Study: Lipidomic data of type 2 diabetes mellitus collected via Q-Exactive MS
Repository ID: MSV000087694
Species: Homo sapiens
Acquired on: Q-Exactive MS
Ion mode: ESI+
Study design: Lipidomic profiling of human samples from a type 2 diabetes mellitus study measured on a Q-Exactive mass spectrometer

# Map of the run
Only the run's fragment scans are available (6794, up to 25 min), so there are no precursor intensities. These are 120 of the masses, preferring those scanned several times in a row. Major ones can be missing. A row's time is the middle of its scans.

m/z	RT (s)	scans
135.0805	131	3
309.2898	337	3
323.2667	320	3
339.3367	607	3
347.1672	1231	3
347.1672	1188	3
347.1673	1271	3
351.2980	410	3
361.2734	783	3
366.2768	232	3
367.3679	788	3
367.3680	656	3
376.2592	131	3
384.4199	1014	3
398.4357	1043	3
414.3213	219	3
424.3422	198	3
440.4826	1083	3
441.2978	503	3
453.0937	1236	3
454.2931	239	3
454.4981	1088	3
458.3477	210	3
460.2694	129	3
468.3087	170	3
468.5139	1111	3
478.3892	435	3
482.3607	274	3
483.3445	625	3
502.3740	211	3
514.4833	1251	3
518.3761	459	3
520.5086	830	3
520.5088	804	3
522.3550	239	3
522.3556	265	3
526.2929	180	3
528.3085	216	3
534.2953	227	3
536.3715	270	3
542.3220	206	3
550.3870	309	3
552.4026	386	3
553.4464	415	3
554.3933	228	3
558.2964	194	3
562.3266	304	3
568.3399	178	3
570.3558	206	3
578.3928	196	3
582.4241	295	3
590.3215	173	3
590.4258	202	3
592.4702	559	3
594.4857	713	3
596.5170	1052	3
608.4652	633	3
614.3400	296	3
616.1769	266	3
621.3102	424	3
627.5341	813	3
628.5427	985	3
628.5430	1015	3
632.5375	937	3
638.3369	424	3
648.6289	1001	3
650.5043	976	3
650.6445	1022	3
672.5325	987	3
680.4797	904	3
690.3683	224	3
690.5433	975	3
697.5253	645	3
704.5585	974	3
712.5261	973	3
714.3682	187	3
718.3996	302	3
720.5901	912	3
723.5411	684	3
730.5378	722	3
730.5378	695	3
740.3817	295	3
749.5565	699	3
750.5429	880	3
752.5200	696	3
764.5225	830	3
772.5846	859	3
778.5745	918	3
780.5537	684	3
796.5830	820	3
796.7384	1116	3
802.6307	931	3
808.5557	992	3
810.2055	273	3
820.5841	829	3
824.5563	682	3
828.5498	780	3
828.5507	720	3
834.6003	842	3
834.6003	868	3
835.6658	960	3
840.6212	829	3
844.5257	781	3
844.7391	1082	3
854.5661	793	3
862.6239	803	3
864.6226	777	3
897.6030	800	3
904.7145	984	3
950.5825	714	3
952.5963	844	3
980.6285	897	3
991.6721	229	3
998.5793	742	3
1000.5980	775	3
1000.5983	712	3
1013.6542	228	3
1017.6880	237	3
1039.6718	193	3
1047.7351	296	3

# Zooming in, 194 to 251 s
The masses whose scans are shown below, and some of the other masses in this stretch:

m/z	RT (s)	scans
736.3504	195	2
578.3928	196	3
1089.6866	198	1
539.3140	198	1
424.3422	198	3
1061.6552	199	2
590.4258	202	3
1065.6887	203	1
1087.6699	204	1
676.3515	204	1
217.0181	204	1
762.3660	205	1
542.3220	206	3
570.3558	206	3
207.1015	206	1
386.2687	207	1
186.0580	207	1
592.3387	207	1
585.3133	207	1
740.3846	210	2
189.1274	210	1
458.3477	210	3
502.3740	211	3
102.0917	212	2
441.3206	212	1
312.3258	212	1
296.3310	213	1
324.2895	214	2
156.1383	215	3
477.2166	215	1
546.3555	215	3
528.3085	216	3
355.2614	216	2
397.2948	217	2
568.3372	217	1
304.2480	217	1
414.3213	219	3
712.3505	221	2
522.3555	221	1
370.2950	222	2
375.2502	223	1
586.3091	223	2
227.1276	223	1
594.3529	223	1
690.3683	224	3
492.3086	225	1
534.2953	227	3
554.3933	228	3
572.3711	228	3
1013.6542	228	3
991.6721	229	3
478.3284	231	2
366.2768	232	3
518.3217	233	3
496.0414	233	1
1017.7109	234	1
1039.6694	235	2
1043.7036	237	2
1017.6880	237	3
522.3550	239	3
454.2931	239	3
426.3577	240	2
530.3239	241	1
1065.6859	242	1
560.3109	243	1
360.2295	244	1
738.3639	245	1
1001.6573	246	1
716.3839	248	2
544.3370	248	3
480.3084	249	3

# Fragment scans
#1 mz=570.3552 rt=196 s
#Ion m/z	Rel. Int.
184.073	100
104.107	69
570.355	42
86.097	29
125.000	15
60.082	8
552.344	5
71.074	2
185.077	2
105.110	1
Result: Lipid: LPC 22:5 (C30H52NO7P, [M+H]+).
Annotated peaks: 60.082 C3H10N+; 86.097 C5H12N+; 104.107 C5H14NO+; 125.000 C2H6O4P+; 184.073 C5H15NO4P+; 570.355 precursor

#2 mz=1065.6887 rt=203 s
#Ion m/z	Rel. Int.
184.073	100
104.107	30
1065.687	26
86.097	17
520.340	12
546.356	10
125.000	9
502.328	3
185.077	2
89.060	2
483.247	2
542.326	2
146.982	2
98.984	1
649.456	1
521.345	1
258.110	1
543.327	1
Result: Fragments with one fitting formula: 104.107 C5H14NO+, 86.097 C5H12N+.

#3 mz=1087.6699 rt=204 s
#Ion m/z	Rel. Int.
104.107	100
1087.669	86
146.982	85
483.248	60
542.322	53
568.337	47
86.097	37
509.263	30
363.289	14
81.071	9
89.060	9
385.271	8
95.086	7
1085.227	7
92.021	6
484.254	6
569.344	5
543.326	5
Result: Probably LPC 20:4, C28H50NO7P, as [2M+H]+. Another ion of the same compound would help confirm this. Estimated probability 0.74.
Annotated peaks: 81.071 C6H9+; 86.097 C5H12N+; 95.086 C7H11+; 104.107 C5H14NO+; 385.271 C20H37N2O5+; 1087.669 precursor

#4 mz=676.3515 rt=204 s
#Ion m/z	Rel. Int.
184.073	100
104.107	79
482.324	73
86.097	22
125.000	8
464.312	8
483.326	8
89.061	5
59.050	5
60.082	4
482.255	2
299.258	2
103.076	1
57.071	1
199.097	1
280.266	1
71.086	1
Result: Fragments with one fitting formula: 104.107 C5H14NO+, 89.061 C4H9O2+, 86.097 C5H12N+. Tentative formulas, best first: C36H54NO9S+, score 0.12.

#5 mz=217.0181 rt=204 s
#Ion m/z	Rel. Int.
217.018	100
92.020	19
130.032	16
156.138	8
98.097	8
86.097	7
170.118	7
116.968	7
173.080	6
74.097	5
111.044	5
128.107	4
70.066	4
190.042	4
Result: Fragments with one fitting formula: 111.044 C6H7O2+.

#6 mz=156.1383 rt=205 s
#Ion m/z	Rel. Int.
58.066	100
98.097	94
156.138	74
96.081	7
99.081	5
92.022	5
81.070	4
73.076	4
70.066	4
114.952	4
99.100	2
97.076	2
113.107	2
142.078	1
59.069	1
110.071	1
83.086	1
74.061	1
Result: Tentatively Triacetonamine, CC1(C)CC(=O)CC(C)(C)N1 (C9H17NO, [M+H]+). Estimated probability 0.66.
Annotated peaks: 58.066 C3H8N+; 81.070 C6H9+; 96.081 C6H10N+; 98.097 C6H12N+; 99.081 C6H11O+; 156.138 precursor
Structure candidates for C9H17NO [M+H]+, most likely first: Triacetonamine, CC1(C)CC(=O)CC(C)(C)N1, p=0.66; none of these, p=0.34

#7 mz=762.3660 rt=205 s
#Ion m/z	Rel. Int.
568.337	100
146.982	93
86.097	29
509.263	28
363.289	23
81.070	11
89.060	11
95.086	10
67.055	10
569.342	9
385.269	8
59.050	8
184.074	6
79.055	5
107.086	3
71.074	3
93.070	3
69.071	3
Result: Fragments with one fitting formula: 95.086 C7H11+, 89.060 C4H9O2+, 86.097 C5H12N+, 81.070 C6H9+, 79.055 C6H7+, 67.055 C5H7+.

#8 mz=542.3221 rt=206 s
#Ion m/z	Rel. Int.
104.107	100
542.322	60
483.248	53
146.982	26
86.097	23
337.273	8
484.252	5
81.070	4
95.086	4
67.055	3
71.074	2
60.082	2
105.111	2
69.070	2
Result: C26H50NNaO7P+; most likely C26H50NO7P as [M+Na]+. No structure assigned. Estimated probability 0.97. Likely class: Glycerophospholipids.
Annotated peaks: 81.070 C6H9+; 86.097 C5H12N+; 104.107 C5H14NO+; 146.982 C2H5NaO4P+; 337.273 C19H38NaO3+; 542.322 precursor

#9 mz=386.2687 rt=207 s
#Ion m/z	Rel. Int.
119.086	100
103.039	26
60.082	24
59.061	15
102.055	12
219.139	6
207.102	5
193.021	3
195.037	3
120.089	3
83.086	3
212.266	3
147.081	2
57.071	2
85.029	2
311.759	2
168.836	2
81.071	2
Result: Tentative formulas, best first: C24H36NO3+, score 0.71. The first would be C24H35NO3 as [M+H]+. Under C24H36NO3+: fragments: 219.139 C14H19O2+, 207.102 C12H15O3+, 119.086 C9H11+, 103.039 C4H7O3+, 102.055 C4H8NO2+, 60.082 C3H10N+.

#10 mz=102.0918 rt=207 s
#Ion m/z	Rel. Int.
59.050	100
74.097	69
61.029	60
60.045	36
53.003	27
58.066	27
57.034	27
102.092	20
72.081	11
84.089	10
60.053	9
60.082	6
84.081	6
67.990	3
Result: Ion formula probably C5H12NO+. Estimated probability 0.90.
Annotated peaks: 57.034 C3H5O+; 58.066 C3H8N+; 59.050 C3H7O+; 60.045 C2H6NO+; 60.082 C3H10N+; 72.081 C4H10N+; 74.097 C4H12N+; 84.081 C5H10N+; 102.092 precursor

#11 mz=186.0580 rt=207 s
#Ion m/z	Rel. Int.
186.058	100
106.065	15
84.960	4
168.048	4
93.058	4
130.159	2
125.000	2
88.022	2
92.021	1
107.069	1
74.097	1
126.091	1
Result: Ion formula probably C8H12NO2S+. Estimated probability 0.62.
Annotated peaks: 88.022 C3H6NS+; 93.058 C6H7N+•; 106.065 C7H8N+; 168.048 C8H10NOS+; 186.058 precursor

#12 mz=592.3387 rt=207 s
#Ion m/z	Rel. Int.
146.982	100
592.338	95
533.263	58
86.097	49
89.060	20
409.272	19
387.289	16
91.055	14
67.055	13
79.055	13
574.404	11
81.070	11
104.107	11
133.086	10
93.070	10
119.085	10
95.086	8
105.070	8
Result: Appears at about the same time as scan 1, and together they fit one molecule, C30H52NO7P, as [M+H]+ there and [M+Na]+ here. Probably LPC 22:5, C30H52NO7P, as [M+Na]+. A better scan would help confirm this. Estimated probability 0.74.
Annotated peaks: 67.055 C5H7+; 79.055 C6H7+; 81.070 C6H9+; 86.097 C5H12N+; 91.055 C7H7+; 93.070 C7H9+; 95.086 C7H11+; 104.107 C5H14NO+; 105.070 C8H9+; 119.085 C9H11+; 146.982 C2H5NaO4P+; 592.338 precursor

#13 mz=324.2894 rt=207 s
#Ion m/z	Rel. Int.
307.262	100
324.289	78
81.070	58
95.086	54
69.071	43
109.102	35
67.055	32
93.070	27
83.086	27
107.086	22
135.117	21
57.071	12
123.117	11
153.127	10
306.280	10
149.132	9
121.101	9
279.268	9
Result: The ion is C20H38NO2+. Estimated probability 1.00.
Annotated peaks: 57.071 C4H9+; 67.055 C5H7+; 69.071 C5H9+; 81.070 C6H9+; 83.086 C6H11+; 93.070 C7H9+; 95.086 C7H11+; 107.086 C8H11+; 109.102 C8H13+; 121.101 C9H13+; 123.117 C9H15+; 135.117 C10H15+; 149.132 C11H17+; 306.280 C20H36NO+; 324.289 precursor

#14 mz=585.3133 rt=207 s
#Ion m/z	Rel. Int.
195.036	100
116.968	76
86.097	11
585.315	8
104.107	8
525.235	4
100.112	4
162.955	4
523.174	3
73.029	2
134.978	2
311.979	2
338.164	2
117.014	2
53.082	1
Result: Fragments with one fitting formula: 104.107 C5H14NO+, 86.097 C5H12N+.

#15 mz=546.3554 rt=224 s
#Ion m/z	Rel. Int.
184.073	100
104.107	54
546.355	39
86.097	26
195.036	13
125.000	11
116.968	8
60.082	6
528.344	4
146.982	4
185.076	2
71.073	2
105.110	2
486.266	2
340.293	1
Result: Probably LPC 20:3, C28H52NO7P, as [M+H]+. Estimated probability 0.70.
Annotated peaks: 60.082 C3H10N+; 86.097 C5H12N+; 104.107 C5H14NO+; 125.000 C2H6O4P+; 184.073 C5H15NO4P+; 546.355 precursor

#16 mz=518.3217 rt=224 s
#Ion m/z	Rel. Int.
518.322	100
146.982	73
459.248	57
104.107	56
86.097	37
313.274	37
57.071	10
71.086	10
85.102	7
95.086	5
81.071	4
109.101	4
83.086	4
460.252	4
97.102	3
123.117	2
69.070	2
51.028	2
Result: The ion is C24H50NNaO7P+. Estimated probability 1.00. Likely class: Glycerophospholipids.
Annotated peaks: 57.071 C4H9+; 71.086 C5H11+; 81.071 C6H9+; 83.086 C6H11+; 85.102 C6H13+; 86.097 C5H12N+; 95.086 C7H11+; 97.102 C7H13+; 104.107 C5H14NO+; 109.101 C8H13+; 146.982 C2H5NaO4P+; 518.322 precursor

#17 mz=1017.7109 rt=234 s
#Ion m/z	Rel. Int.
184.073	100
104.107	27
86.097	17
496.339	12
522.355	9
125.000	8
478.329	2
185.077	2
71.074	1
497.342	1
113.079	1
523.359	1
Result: Fragments with one fitting formula: 104.107 C5H14NO+, 86.097 C5H12N+.

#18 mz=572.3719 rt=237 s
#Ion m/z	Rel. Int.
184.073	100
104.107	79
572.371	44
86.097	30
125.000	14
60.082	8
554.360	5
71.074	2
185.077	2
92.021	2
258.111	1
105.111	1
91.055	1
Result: Fragments are those of a lysophosphatidylcholine. Mass fits LPC 22:4, C30H54NO7P, as [M+H]+.
Annotated peaks: 60.082 C3H10N+; 86.097 C5H12N+; 104.107 C5H14NO+; 125.000 C2H6O4P+; 184.073 C5H15NO4P+; 554.360 C30H53NO6P+; 572.371 precursor

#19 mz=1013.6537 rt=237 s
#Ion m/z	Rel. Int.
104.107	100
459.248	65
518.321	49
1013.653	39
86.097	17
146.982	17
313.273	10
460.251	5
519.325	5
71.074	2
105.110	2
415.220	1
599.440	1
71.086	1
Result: The ion is C48H100N2NaO14P2+. Estimated probability 0.99. Likely class: Glycerophospholipids.
Annotated peaks: 86.097 C5H12N+; 104.107 C5H14NO+; 1013.653 precursor

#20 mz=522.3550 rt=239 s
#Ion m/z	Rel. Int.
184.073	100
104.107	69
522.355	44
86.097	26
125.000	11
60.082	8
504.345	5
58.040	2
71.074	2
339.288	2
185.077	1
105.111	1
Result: Fragments are those of a lysophosphatidylcholine. Mass fits LPC 18:1, C26H52NO7P, as [M+H]+.
Annotated peaks: 60.082 C3H10N+; 86.097 C5H12N+; 104.107 C5H14NO+; 125.000 C2H6O4P+; 184.073 C5H15NO4P+; 522.355 precursor

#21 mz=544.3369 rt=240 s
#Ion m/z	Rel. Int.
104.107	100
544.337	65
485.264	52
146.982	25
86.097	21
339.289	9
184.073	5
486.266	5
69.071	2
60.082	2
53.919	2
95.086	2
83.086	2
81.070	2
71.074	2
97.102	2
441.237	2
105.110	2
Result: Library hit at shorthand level: LPC 18:1 | C26H52NO7P | [M+Na]+. (lysophosphatidylcholine).
Annotated peaks: 81.070 C6H9+; 83.086 C6H11+; 86.097 C5H12N+; 95.086 C7H11+; 97.102 C7H13+; 104.107 C5H14NO+; 146.982 C2H5NaO4P+; 339.289 C19H40NaO3+; 544.337 precursor

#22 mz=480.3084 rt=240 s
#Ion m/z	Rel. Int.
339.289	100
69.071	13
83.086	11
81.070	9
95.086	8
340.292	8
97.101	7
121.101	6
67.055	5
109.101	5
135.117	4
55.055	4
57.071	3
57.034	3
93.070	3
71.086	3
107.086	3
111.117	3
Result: Lipid: LPE 18:1 (C23H46NO7P, [M+H]+).
Annotated peaks: 67.055 C5H7+; 69.071 C5H9+; 81.070 C6H9+; 83.086 C6H11+; 95.086 C7H11+; 97.101 C7H13+; 109.101 C8H13+; 121.101 C9H13+; 135.117 C10H15+

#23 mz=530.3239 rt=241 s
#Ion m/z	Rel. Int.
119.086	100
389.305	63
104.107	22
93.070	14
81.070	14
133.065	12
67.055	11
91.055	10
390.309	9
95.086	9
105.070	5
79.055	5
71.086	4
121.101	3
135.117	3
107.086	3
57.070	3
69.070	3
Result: Lipid: LPE 22:4 (C27H48NO7P, [M+H]+).
Annotated peaks: 67.055 C5H7+; 79.055 C6H7+; 81.070 C6H9+; 91.055 C7H7+; 93.070 C7H9+; 95.086 C7H11+; 105.070 C8H9+; 119.086 C9H11+; 133.065 C9H9O+

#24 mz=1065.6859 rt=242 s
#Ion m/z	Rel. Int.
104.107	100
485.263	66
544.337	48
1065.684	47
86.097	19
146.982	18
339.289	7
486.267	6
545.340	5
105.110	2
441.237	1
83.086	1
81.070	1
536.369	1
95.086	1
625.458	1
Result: Comes out with scan 20, and together they fit one molecule, C26H52NO7P, as [M+H]+ there and [2M+Na]+ here. That would make the ion C52H104N2NaO14P2+.
Annotated peaks: 86.097 C5H12N+; 104.107 C5H14NO+; 339.289 C19H40NaO3+; 1065.684 precursor

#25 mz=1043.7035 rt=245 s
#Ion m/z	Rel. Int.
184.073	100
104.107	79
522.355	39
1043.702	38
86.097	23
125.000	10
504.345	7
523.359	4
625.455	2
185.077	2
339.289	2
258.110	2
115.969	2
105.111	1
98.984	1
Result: Appears at about the same time as scan 20, and the two masses fit one molecule, C26H52NO7P, as [M+H]+ there and [2M+H]+ here. So this ion is probably C52H105N2O14P2+.
Annotated peaks: 86.097 C5H12N+; 104.107 C5H14NO+; 125.000 C2H6O4P+; 184.073 C5H15NO4P+; 1043.702 precursor

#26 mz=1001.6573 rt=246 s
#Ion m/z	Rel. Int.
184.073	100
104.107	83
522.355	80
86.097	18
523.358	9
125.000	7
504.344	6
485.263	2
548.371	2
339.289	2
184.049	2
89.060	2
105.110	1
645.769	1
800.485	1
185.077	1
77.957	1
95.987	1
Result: Fragments with one fitting formula: 104.107 C5H14NO+, 86.097 C5H12N+.

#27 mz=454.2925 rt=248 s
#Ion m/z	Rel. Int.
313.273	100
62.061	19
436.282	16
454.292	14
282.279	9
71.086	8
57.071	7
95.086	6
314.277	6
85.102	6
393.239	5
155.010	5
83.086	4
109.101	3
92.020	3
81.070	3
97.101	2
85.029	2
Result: lysophosphatidylethanolamine; LPE 16:0; C21H44NO7P; [M+H]+. Branching and the place of the chain on the backbone are not determined.
Annotated peaks: 57.071 C4H9+; 62.061 C2H8NO+; 71.086 C5H11+; 83.086 C6H11+; 85.102 C6H13+; 95.086 C7H11+; 155.010 C3H8O5P+; 454.292 precursor

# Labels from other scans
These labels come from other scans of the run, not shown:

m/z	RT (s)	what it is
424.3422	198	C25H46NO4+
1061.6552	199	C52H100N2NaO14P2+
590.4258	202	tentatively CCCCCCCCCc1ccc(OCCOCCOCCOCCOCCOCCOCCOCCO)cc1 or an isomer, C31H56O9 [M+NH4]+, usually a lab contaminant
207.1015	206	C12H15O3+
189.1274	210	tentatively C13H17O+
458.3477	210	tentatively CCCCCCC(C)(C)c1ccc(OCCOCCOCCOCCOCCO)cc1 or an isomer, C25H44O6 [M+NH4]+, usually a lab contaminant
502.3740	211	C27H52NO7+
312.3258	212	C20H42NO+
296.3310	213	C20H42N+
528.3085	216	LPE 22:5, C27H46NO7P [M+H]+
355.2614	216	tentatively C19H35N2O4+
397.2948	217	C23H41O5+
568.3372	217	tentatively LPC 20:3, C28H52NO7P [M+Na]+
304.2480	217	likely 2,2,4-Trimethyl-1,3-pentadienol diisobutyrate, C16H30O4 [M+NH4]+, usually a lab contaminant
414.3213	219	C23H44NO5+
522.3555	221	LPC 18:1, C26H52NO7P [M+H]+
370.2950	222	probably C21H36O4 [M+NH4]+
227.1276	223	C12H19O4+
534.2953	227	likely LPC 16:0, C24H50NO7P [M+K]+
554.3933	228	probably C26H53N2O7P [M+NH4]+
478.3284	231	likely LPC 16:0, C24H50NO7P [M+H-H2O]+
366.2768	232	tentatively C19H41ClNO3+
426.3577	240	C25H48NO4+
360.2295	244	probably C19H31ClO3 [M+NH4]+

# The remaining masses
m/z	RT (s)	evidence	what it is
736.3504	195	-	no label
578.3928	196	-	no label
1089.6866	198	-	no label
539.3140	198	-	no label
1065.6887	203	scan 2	no label
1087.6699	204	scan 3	likely LPC 20:4, C28H50NO7P [2M+H]+
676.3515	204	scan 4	no label
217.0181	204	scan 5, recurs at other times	no label (perhaps background, or a peak's tail)
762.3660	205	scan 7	no label
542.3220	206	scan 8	probably C26H50NO7P [M+Na]+
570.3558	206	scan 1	LPC 22:5, C30H52NO7P [M+H]+
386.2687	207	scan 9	no label
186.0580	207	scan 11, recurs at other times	tentatively C8H12NO2S+ (perhaps background, or a peak's tail)
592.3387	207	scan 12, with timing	probably [M+Na]+ of the molecule that gives 570.3558 (LPC 22:5)
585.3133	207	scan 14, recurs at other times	no label (perhaps background, or a peak's tail)
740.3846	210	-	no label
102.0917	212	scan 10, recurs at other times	tentatively C5H12NO+ (perhaps background, or a peak's tail)
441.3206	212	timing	probably [M+H]+ of the molecule that gives 458.3477 (tentatively CCCCCCC(C)(C)c1ccc(OCCOCCOCCOCCOCCO)cc1 or an isomer), usually a lab contaminant
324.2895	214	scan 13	C20H38NO2+
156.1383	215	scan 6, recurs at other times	tentatively Triacetonamine, C9H17NO [M+H]+, usually a lab contaminant (perhaps background, or a peak's tail)
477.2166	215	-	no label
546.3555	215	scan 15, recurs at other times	likely LPC 20:3, C28H52NO7P [M+H]+ (perhaps background, or a peak's tail)
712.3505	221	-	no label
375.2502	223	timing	probably [M+Na]+ of the molecule that gives 370.2950 (C21H36O4)
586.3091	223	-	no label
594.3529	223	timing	probably [M+Na]+ of the molecule that gives 572.3711 (LPC 22:4)
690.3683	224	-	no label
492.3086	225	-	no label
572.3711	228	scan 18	LPC 22:4, C30H54NO7P [M+H]+
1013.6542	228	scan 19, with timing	probably [2M+Na]+ of the molecule that gives 534.2953 (likely LPC 16:0)
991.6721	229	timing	probably [2M+H]+ of the molecule that gives 534.2953 (likely LPC 16:0)
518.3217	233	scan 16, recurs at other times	C24H50NNaO7P+ (perhaps background, or a peak's tail)
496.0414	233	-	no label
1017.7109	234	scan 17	no label
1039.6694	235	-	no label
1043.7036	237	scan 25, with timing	probably [2M+H]+ of the molecule that gives 522.3550 (LPC 18:1)
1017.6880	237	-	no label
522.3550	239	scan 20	LPC 18:1, C26H52NO7P [M+H]+
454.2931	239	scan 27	LPE 16:0, C21H44NO7P [M+H]+
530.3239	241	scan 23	LPE 22:4, C27H48NO7P [M+H]+
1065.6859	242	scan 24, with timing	probably [2M+Na]+ of the molecule that gives 522.3550 (LPC 18:1)
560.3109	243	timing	probably [M+K]+ of the molecule that gives 522.3550 (LPC 18:1)
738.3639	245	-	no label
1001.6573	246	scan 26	no label
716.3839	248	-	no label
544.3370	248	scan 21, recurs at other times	putatively LPC 18:1, C26H52NO7P [M+Na]+ (perhaps background, or a peak's tail)
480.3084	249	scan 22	LPE 18:1, C23H46NO7P [M+H]+

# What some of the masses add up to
- At 206 s, 2 masses probably come from one molecule, LPC 22:5 (C30H52NO7P): 570.3558 [M+H]+ and 592.3387 [M+Na]+.
- At 210 s, 2 masses probably come from one molecule, tentatively CCCCCCC(C)(C)c1ccc(OCCOCCOCCOCCOCCO)cc1 or an isomer (C25H44O6), usually a lab contaminant: 458.3477 [M+NH4]+ and 441.3206 [M+H]+.
- At 222 s, 2 masses probably come from one molecule, C21H36O4: 370.2950 [M+NH4]+ and 375.2502 [M+Na]+.
- At 227 s, 3 masses probably come from one molecule, likely LPC 16:0 (C24H50NO7P): 534.2953 [M+K]+, 991.6721 [2M+H]+ and 1013.6542 [2M+Na]+.
- At 228 s, 2 masses probably come from one molecule, LPC 22:4 (C30H54NO7P): 572.3711 [M+H]+ and 594.3529 [M+Na]+.
- At 239 s, 4 masses probably come from one molecule, LPC 18:1 (C26H52NO7P): 522.3550 [M+H]+, 560.3109 [M+K]+, 1043.7036 [2M+H]+ and 1065.6859 [2M+Na]+.